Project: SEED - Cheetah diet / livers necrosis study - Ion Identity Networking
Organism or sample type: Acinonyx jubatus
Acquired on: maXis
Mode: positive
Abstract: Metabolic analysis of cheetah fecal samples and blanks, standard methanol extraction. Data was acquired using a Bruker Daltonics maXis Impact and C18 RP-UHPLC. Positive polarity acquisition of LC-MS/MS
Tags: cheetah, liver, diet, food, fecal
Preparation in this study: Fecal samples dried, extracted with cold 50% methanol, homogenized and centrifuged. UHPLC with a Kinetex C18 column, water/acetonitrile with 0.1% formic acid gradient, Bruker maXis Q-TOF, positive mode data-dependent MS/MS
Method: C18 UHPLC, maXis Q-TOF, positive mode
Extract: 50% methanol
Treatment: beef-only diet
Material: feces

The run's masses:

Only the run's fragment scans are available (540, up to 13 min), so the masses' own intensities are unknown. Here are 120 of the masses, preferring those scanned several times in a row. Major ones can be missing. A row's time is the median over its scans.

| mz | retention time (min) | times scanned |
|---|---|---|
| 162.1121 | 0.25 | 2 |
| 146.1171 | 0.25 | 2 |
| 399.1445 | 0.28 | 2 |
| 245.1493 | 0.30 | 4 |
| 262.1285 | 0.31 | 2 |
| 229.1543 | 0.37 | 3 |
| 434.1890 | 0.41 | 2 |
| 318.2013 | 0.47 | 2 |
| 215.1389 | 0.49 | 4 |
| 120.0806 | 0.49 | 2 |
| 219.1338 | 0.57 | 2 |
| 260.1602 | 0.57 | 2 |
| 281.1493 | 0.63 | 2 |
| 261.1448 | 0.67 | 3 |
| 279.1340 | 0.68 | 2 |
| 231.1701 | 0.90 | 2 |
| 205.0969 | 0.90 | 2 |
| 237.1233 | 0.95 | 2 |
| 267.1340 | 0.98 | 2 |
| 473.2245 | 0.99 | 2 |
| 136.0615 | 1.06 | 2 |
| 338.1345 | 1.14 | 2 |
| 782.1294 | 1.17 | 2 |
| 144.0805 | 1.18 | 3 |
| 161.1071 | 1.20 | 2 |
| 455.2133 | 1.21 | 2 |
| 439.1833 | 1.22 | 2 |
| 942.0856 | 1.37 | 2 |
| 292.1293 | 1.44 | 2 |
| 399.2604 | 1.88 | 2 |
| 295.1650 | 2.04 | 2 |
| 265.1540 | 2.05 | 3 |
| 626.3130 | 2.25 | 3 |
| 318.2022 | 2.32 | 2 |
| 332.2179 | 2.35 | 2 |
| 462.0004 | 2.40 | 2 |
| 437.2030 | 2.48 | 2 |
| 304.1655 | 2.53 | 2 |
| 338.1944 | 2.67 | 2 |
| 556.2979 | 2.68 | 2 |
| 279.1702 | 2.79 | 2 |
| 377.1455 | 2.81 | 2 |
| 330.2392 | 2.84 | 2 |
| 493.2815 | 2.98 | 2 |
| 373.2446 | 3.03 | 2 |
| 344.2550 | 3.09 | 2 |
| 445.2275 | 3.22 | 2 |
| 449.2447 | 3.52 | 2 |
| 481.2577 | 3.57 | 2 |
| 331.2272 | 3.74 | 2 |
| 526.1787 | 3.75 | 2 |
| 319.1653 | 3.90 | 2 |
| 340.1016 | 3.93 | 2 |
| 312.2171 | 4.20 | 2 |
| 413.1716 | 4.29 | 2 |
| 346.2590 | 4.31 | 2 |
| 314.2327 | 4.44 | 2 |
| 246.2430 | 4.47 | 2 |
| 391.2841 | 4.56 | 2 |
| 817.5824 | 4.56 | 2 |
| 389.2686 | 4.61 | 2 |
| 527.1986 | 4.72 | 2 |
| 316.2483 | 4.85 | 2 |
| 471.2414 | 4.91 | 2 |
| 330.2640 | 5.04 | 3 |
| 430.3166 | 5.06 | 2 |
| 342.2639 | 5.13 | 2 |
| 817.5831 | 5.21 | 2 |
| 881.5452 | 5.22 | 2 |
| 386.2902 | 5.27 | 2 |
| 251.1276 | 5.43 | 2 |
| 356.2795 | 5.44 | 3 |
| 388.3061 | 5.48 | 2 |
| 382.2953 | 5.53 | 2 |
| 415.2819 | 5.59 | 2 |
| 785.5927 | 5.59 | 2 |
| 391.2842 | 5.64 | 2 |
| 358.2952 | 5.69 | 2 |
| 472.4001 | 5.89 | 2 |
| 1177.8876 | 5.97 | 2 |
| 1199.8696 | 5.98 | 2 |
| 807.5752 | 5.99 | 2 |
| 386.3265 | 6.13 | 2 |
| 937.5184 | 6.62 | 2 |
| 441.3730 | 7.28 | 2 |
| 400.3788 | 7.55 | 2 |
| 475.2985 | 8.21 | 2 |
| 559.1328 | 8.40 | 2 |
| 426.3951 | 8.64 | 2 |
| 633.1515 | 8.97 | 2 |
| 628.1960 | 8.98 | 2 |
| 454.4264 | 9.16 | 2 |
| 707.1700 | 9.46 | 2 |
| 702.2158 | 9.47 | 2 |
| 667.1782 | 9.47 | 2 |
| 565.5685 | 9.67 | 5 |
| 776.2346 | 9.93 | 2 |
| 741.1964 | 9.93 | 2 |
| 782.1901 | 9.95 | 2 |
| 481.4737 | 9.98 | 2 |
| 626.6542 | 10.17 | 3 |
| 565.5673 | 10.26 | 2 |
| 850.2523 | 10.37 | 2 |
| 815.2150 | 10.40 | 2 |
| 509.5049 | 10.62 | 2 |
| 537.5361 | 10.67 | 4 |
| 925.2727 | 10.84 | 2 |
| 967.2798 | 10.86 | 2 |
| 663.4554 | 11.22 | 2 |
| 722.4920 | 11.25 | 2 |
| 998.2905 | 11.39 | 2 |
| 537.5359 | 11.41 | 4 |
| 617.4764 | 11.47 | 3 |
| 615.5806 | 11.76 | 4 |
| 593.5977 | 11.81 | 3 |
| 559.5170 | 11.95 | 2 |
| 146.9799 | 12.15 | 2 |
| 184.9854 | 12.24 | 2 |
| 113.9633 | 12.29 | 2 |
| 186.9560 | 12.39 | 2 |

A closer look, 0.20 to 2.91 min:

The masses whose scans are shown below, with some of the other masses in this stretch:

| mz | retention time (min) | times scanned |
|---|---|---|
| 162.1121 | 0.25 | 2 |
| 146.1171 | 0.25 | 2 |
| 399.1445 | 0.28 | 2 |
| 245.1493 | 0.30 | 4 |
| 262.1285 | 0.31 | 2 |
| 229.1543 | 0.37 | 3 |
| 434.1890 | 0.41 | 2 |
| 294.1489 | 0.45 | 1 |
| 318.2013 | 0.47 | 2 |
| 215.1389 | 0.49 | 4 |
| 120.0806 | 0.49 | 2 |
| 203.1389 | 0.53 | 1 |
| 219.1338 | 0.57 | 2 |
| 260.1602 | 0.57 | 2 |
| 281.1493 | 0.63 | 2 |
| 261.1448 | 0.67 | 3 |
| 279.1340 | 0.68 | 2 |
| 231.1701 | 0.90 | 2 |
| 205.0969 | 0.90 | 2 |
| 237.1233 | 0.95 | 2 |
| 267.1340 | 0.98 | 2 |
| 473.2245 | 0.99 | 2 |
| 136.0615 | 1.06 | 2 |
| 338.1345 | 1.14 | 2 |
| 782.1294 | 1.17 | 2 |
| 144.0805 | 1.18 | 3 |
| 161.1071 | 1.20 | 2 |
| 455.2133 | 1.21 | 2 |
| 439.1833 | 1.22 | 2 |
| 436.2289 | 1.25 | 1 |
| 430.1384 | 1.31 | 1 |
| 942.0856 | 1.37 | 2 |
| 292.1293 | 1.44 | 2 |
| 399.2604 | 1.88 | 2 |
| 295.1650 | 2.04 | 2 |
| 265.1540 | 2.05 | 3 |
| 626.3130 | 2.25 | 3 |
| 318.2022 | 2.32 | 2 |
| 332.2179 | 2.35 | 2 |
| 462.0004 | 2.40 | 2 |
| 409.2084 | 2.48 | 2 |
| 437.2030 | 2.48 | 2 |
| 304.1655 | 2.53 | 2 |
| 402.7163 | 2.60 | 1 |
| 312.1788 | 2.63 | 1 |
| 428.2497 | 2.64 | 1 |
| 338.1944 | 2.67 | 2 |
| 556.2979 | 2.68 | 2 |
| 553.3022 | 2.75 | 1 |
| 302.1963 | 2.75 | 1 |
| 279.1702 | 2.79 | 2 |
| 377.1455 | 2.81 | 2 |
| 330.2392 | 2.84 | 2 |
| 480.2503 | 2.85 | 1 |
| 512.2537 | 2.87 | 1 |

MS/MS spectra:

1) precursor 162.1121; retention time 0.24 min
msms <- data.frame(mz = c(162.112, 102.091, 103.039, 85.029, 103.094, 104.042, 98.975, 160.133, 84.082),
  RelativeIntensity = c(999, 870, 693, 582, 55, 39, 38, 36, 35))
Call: Ion formula C7H16NO3+; adduct and structure open.
Peak formulas, by exact mass:
  85.029 C4H5O2+
  102.091 C5H12NO+ (C2H4O2 lost)
  103.039 C4H7O3+ (C3H9N lost)
  162.112 precursor

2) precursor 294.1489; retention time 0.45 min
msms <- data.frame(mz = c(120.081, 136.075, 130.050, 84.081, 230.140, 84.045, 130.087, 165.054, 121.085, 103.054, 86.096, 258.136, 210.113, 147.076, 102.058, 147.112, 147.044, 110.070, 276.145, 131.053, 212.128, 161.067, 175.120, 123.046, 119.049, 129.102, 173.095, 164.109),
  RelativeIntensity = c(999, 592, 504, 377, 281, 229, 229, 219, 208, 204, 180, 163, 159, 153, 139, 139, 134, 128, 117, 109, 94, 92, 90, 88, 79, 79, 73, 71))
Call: Fragments with one fitting formula: 147.112 C6H15N2O2+, 147.076 C5H11N2O3+, 130.087 C6H12NO2+, 130.050 C5H8NO3+, 120.081 C8H10N+, 103.054 C8H7+, 86.096 C5H12N+, 84.081 C5H10N+, 84.045 C4H6NO+. Often a marker: 120.081 (phenylalanine immonium), 86.096 (leucine or isoleucine immonium), 84.081 (lysine or pipecolate immonium); isomers are possible.

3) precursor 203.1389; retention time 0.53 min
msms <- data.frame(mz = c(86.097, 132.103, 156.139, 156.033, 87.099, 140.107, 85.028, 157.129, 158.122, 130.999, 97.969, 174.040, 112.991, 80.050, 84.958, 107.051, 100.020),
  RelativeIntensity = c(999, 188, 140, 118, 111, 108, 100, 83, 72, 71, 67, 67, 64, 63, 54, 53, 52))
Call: Ion C9H19N2O3+, likely [M+H]+ of C9H18N2O3; structure open. Class: Carboxylic acids and derivatives.
Candidates for C9H18N2O3 [M+H]+, with the chance of each:
  Ala-Leu, CC(C)CC(NC(=O)C(C)N)C(=O)O 14%
  Ala-Ile, CCC(C)C(NC(=O)C(C)N)C(=O)O 12%
  Leu-ala, CC(C)CC(N)C(=O)NC(C)C(=O)O 8%
  other 66%
Peak formulas, by exact mass:
  80.050 C5H6N+
  85.028 C4H5O2+
  86.097 C5H12N+
  140.107 C8H14NO+ (CH5NO2 lost)

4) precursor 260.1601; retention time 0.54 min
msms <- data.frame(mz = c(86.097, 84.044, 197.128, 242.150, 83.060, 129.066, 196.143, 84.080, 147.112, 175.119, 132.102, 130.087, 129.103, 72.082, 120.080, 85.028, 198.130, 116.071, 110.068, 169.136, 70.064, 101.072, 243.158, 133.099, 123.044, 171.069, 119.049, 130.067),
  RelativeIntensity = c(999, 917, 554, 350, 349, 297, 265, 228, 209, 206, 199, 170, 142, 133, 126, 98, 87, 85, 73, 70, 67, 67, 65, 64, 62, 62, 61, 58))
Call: Ion C11H22N3O4+, likely [M+H]+ of C11H21N3O4; structure open. Class: Carboxylic acids and derivatives.
Peak formulas, by exact mass:
  70.064 C4H8N+
  83.060 C4H7N2+
  84.044 C4H6NO+
  84.080 C5H10N+
  85.028 C4H5O2+
  86.097 C5H12N+
  116.071 C5H10NO2+
  119.049 C8H7O+
  120.080 C8H10N+
  123.044 C7H7O2+
  129.066 C5H9N2O2+
  129.103 C6H13N2O+
  132.102 C6H14NO2+
  147.112 C6H15N2O2+
  196.143 C10H18N3O+ (CH2O2 + H2O lost)
  197.128 C10H17N2O2+ (CH5NO2 lost)
  242.150 C11H20N3O3+ (H2O lost)

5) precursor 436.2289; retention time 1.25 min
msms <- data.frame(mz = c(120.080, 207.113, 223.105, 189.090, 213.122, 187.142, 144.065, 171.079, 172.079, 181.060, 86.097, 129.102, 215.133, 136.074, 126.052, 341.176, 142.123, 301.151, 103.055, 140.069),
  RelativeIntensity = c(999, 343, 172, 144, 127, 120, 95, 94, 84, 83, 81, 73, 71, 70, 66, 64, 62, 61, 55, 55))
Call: Fragments with one fitting formula: 144.065 C6H10NO3+, 142.123 C8H16NO+, 120.080 C8H10N+, 86.097 C5H12N+. Often a marker: 120.080 (phenylalanine immonium); isomers are possible.

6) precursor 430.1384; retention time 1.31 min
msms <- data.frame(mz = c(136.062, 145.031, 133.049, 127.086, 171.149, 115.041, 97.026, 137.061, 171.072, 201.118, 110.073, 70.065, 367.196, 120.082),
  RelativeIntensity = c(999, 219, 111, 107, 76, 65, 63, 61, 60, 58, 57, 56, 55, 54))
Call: Fragments with one fitting formula: 171.149 C9H19N2O+, 136.062 C5H6N5+, 133.049 C5H9O4+, 70.065 C4H8N+. Often a marker: 136.062 (protonated adenine); isomers are possible.

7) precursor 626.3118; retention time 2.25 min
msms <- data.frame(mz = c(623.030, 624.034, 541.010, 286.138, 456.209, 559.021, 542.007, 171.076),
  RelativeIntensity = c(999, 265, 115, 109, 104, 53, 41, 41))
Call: Ion formula probably C27H44N7O10+. Much of the strong signal is not assigned to this ion.

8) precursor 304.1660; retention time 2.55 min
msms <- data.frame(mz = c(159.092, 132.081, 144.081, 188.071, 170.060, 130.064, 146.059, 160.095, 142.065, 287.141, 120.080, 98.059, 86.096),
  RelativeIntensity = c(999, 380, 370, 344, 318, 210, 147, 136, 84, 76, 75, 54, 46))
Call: [M+H]+ of C16H21N3O3; probably tryptophylvaline, CC(C)C(NC(=O)C(N)Cc1c[nH]c2ccccc12)C(=O)O or a near isomer. Class: Carboxylic acids and derivatives.
Peak formulas, by exact mass:
  86.096 C5H12N+
  98.059 C5H8NO+
  120.080 C8H10N+
  130.064 C9H8N+
  132.081 C9H10N+
  142.065 C10H8N+
  144.081 C10H10N+
  146.059 C9H8NO+
  159.092 C10H11N2+
  170.060 C11H8NO+
  188.071 C11H10NO2+

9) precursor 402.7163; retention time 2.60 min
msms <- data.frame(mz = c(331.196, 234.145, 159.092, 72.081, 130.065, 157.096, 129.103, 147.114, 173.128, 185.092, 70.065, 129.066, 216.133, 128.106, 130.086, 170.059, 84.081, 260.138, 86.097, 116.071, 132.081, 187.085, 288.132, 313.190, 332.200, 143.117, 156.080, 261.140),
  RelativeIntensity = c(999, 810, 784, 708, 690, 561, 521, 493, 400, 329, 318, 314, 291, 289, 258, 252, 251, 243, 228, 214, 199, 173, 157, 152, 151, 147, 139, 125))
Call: Fragments with one fitting formula: 173.128 C8H17N2O2+, 156.080 C11H10N+, 132.081 C9H10N+, 130.065 C9H8N+, 129.103 C6H13N2O+, 129.066 C5H9N2O2+, 116.071 C5H10NO2+, 86.097 C5H12N+, 84.081 C5H10N+, 72.081 C4H10N+, 70.065 C4H8N+. Often a marker: 130.065 (indole methylene), 84.081 (lysine or pipecolate immonium), 70.065 (proline immonium); isomers are possible.

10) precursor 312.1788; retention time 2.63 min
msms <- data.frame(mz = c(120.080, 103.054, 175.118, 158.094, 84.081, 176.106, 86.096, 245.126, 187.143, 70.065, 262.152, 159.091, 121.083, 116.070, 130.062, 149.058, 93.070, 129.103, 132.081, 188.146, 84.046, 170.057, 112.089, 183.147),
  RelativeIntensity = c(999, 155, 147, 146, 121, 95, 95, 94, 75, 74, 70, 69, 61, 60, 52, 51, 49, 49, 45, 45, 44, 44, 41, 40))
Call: Fragments with one fitting formula: 159.091 C10H11N2+, 120.080 C8H10N+, 116.070 C5H10NO2+, 103.054 C8H7+, 86.096 C5H12N+, 84.081 C5H10N+, 70.065 C4H8N+. Often a marker: 120.080 (phenylalanine immonium); isomers are possible.

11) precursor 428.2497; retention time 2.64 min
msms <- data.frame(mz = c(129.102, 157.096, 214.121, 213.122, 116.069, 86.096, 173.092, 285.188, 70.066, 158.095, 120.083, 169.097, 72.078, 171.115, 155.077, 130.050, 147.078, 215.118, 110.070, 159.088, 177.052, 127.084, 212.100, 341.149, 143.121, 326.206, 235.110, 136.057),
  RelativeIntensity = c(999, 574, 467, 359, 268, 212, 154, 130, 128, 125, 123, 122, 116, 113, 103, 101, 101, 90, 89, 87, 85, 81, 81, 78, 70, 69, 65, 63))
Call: [M+H]+ of C19H33N5O6; a weak lead is CC(C)C(NC(=O)CN)C(=O)NCC(=O)NC(C(=O)N1CCCC1C(=O)O)C(C)C or something close to it. Class: Polypeptides.
Peak formulas, by exact mass:
  86.096 C5H12N+
  110.070 C5H8N3+
  129.102 C6H13N2O+
  130.050 C5H8NO3+
  157.096 C7H13N2O2+
  158.095 C11H12N+
  159.088 C5H11N4O2+
  169.097 C8H13N2O2+
  173.092 C7H13N2O3+
  213.122 C8H15N5O2+•
  214.121 C14H16NO+
  215.118 C13H15N2O+
  326.206 C16H28N3O4+

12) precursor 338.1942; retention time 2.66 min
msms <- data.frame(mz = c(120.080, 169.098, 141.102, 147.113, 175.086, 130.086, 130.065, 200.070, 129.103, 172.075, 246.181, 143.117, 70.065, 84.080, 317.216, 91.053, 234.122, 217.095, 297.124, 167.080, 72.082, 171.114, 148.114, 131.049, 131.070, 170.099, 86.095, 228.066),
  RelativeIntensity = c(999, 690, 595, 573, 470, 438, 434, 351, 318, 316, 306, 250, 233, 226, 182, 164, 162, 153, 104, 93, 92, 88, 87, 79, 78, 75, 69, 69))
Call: Ion formula probably C16H29NNaO5+. This ion alone may not settle the call.
Peak formulas, by exact mass:
  70.065 C4H8N+
  72.082 C4H10N+
  84.080 C5H10N+
  86.095 C5H12N+
  120.080 C8H10N+
  130.065 C9H8N+
  130.086 C6H12NO2+
  131.049 C9H7O+
  172.075 C11H10NO+

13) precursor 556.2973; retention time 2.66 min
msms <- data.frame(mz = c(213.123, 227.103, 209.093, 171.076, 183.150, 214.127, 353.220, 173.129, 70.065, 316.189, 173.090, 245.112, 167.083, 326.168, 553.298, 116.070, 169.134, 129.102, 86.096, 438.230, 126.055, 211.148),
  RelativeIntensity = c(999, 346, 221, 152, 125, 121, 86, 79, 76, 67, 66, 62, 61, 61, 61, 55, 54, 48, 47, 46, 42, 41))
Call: Ion formula probably C25H42N5O9+.
Peak formulas, by exact mass:
  70.065 C4H8N+
  86.096 C5H12N+
  116.070 C5H10NO2+
  126.055 C6H8NO2+
  129.102 C6H13N2O+
  169.134 C9H17N2O+
  171.076 C7H11N2O3+
  183.150 C10H19N2O+
  211.148 C16H19+
  213.123 C10H17N2O3+
  227.103 C10H15N2O4+

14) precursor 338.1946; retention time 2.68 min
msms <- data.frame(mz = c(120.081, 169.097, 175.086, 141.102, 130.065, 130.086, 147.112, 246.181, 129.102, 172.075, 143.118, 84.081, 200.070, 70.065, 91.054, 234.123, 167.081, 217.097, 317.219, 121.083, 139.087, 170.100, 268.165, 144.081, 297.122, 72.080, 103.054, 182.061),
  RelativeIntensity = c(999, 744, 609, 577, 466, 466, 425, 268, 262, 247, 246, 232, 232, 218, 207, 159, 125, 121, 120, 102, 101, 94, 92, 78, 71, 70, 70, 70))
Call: Ion formula probably C16H29NNaO5+. This ion alone may not settle the call.

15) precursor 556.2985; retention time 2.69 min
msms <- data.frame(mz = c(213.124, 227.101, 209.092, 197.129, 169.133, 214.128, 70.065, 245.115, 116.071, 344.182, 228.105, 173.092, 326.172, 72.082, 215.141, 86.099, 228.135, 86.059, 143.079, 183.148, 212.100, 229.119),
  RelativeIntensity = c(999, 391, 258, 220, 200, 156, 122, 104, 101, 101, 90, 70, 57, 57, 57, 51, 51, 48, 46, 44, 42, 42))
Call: Ion C25H42N5O9+, likely [M+H]+ of C25H41N5O9; structure open. A better scan would help confirm this.
Candidates for C25H41N5O9 [M+H]+, with the chance of each:
  CC(=O)NC(C(=O)NC(C(=O)NC(C(=O)N1CCCC1C(=O)N1CCCC1C(=O)O)C(C)C)C(C)O)C(C)O (in silico) 19%
  other 81%
Peak formulas, by exact mass:
  70.065 C4H8N+
  86.059 C4H8NO+
  116.071 C5H10NO2+
  169.133 C9H17N2O+
  173.092 C7H13N2O3+
  209.092 C10H13N2O3+
  213.124 C10H17N2O3+
  227.101 C8H13N5O3+•
  245.115 C13H15N3O2+•
  344.182 C15H26N3O6+

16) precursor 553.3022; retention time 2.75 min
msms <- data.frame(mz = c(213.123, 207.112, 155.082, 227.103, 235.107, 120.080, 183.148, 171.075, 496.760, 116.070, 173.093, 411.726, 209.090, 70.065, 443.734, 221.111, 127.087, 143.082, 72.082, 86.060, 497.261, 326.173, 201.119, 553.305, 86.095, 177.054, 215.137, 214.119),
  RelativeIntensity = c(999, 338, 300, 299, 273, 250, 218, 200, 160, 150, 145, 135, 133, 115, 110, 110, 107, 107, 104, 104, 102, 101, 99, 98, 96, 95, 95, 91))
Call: Fragments with one fitting formula: 127.087 C6H11N2O+, 120.080 C8H10N+, 116.070 C5H10NO2+, 86.060 C4H8NO+, 70.065 C4H8N+. Often a marker: 120.080 (phenylalanine immonium); isomers are possible.

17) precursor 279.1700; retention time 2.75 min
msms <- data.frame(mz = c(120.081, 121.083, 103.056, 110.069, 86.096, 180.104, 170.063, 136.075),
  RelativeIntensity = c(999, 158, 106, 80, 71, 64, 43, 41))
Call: [M+H]+ of C15H22N2O3; a weak lead is 2-[[(2S)-2-amino-3-phenylpropanoyl]amino]hexanoic acid, CCCCC(NC(=O)C(N)Cc1ccccc1)C(=O)O or something close to it. Class: Carboxylic acids and derivatives.
Peak formulas, by exact mass:
  86.096 C5H12N+
  120.081 C8H10N+
  136.075 C8H10NO+

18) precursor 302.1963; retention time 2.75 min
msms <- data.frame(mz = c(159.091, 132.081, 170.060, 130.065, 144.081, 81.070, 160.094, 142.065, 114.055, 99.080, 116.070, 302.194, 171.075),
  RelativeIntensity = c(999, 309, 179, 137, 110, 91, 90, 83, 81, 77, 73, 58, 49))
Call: Ion formula probably C15H28NO5+. A better scan would help confirm this. Much of the strong signal is not assigned to this ion.

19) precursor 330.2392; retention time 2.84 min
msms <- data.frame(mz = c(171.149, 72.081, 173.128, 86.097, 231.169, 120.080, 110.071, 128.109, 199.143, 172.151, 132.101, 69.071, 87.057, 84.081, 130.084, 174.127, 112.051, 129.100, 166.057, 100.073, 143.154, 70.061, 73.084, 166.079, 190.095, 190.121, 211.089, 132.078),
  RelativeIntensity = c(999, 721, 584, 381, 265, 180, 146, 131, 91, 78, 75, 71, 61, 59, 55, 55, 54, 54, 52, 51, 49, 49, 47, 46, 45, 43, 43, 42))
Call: Ion formula probably C16H32N3O4+. A better scan would help confirm this.
Candidates for C16H31N3O4 [M+H]+, with the chance of each:
  Leu-Val-Val, CC(C)CC(N)C(=O)NC(C(=O)NC(C(=O)O)C(C)C)C(C)C 6%
  Ile-Val-Val, CCC(C)C(N)C(=O)NC(C(=O)NC(C(=O)O)C(C)C)C(C)C 3%
  Val-Ile-Val, CCC(C)C(NC(=O)C(N)C(C)C)C(=O)NC(C(=O)O)C(C)C 3%
  other 88%
Peak formulas, by exact mass:
  72.081 C4H10N+
  84.081 C5H10N+
  86.097 C5H12N+
  110.071 C5H8N3+
  112.051 C4H6N3O+
  120.080 C8H10N+
  132.101 C6H14NO2+
  143.154 C8H19N2+
  171.149 C9H19N2O+
  173.128 C8H17N2O2+
  174.127 C12H16N+
  231.169 C11H23N2O3+ (C5H9NO lost)

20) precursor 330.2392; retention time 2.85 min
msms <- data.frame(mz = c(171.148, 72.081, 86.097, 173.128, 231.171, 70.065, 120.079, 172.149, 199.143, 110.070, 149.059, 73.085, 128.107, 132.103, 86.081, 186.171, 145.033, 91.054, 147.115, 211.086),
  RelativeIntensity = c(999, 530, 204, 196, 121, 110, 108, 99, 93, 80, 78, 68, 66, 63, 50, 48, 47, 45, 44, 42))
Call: Ion C16H32N3O4+, likely [M+H]+ of C16H31N3O4; structure open.
Candidates for C16H31N3O4 [M+H]+, with the chance of each:
  Val-Val-Leu, CC(C)CC(NC(=O)C(NC(=O)C(N)C(C)C)C(C)C)C(=O)O 29%
  Val-Val-Ile, CCC(C)C(NC(=O)C(NC(=O)C(N)C(C)C)C(C)C)C(=O)O 18%
  other 53%
Peak formulas, by exact mass:
  70.065 C4H8N+
  72.081 C4H10N+
  91.054 C7H7+
  110.070 C5H8N3+
  128.107 C7H14NO+
  171.148 C9H19N2O+
  173.128 C8H17N2O2+
  199.143 C10H19N2O2+

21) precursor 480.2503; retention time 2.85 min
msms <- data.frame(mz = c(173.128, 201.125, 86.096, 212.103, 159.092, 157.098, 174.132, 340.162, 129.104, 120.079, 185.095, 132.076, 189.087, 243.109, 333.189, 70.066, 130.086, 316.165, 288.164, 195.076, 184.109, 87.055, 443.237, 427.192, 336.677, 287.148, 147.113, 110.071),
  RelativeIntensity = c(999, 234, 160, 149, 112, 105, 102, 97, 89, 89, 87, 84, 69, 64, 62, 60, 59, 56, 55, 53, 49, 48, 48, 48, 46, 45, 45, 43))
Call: Fragments with one fitting formula: 173.128 C8H17N2O2+, 130.086 C6H12NO2+, 86.096 C5H12N+. Often a marker: 86.096 (leucine or isoleucine immonium); isomers are possible.

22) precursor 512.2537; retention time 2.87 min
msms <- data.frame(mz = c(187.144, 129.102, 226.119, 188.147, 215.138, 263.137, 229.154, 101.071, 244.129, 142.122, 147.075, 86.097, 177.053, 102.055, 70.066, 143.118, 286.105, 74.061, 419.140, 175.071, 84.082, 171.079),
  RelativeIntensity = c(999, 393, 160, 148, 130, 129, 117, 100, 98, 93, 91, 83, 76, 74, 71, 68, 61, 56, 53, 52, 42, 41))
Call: Fragments with one fitting formula: 143.118 C7H15N2O+, 142.122 C8H16NO+, 129.102 C6H13N2O+, 102.055 C4H8NO2+, 101.071 C4H9N2O+, 86.097 C5H12N+, 74.061 C3H8NO+.

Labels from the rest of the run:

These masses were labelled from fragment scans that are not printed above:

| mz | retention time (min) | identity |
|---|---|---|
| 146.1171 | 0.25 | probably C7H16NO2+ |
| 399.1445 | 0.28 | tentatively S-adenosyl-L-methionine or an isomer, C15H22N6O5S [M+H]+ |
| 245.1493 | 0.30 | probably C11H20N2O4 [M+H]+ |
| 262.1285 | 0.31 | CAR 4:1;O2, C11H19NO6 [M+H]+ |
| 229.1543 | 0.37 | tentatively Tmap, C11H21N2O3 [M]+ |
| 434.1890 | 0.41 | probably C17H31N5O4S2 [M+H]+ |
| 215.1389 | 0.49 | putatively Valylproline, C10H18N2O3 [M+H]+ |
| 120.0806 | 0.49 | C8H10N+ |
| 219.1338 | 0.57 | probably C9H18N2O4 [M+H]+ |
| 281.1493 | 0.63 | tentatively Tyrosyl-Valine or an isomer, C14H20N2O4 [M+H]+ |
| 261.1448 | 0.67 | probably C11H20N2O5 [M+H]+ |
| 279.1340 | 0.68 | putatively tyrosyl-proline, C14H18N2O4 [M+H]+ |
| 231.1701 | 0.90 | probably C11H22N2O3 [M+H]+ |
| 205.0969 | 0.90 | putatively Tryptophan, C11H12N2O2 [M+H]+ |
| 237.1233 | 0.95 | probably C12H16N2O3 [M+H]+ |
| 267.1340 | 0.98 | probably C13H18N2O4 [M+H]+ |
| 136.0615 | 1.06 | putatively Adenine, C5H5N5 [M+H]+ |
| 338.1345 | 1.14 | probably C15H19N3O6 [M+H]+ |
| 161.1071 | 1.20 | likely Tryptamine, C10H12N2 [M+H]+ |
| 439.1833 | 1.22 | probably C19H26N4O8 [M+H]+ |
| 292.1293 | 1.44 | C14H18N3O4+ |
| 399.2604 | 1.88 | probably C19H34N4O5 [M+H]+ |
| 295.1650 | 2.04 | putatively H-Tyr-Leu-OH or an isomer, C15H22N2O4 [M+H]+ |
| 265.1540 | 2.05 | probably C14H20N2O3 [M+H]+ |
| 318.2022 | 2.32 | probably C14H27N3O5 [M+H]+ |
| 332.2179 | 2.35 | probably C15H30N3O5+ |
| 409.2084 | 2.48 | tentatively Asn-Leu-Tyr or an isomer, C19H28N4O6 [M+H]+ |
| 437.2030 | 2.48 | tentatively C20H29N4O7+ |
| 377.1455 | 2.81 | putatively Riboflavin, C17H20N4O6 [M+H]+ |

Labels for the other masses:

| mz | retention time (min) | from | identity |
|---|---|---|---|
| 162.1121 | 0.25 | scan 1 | C7H16NO3+ |
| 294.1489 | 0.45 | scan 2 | unassigned |
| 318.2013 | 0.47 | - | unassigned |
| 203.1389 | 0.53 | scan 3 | probably C9H18N2O3 [M+H]+ |
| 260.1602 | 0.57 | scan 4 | probably C11H21N3O4 [M+H]+ |
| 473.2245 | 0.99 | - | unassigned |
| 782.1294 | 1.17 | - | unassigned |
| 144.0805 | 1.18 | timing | probably [M+H-NH3]+ of the molecule that gives 161.1071 (likely Tryptamine) |
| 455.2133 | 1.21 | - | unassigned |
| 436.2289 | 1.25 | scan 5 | unassigned |
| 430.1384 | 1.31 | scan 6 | unassigned |
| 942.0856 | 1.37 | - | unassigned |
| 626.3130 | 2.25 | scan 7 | tentatively C27H44N7O10+ (the spectrum may be mixed) |
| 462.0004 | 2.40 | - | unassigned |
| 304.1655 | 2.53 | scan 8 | likely tryptophylvaline or an isomer, C16H21N3O3 [M+H]+ |
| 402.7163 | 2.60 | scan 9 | unassigned |
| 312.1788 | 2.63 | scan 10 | unassigned |
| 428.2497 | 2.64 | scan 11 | tentatively CC(C)C(NC(=O)CN)C(=O)NCC(=O)NC(C(=O)N1CCCC1C(=O)O)C(C)C or an isomer, C19H33N5O6 [M+H]+ |
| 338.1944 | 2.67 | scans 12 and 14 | tentatively C16H29NNaO5+ |
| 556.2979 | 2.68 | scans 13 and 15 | probably C25H41N5O9 [M+H]+ |
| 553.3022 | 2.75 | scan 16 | unassigned |
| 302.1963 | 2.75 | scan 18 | tentatively C15H28NO5+ (the spectrum may be mixed) |
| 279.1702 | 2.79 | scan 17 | tentatively 2-[[(2S)-2-amino-3-phenylpropanoyl]amino]hexanoic acid or an isomer, C15H22N2O3 [M+H]+ |
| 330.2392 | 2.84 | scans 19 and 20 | probably C16H31N3O4 [M+H]+ |
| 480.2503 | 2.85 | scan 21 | unassigned |
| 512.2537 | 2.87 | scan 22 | unassigned |

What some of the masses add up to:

- At 1.20 min, 2 masses probably come from one molecule, likely Tryptamine (C10H12N2): 161.1071 [M+H]+ and 144.0805 [M+H-NH3]+.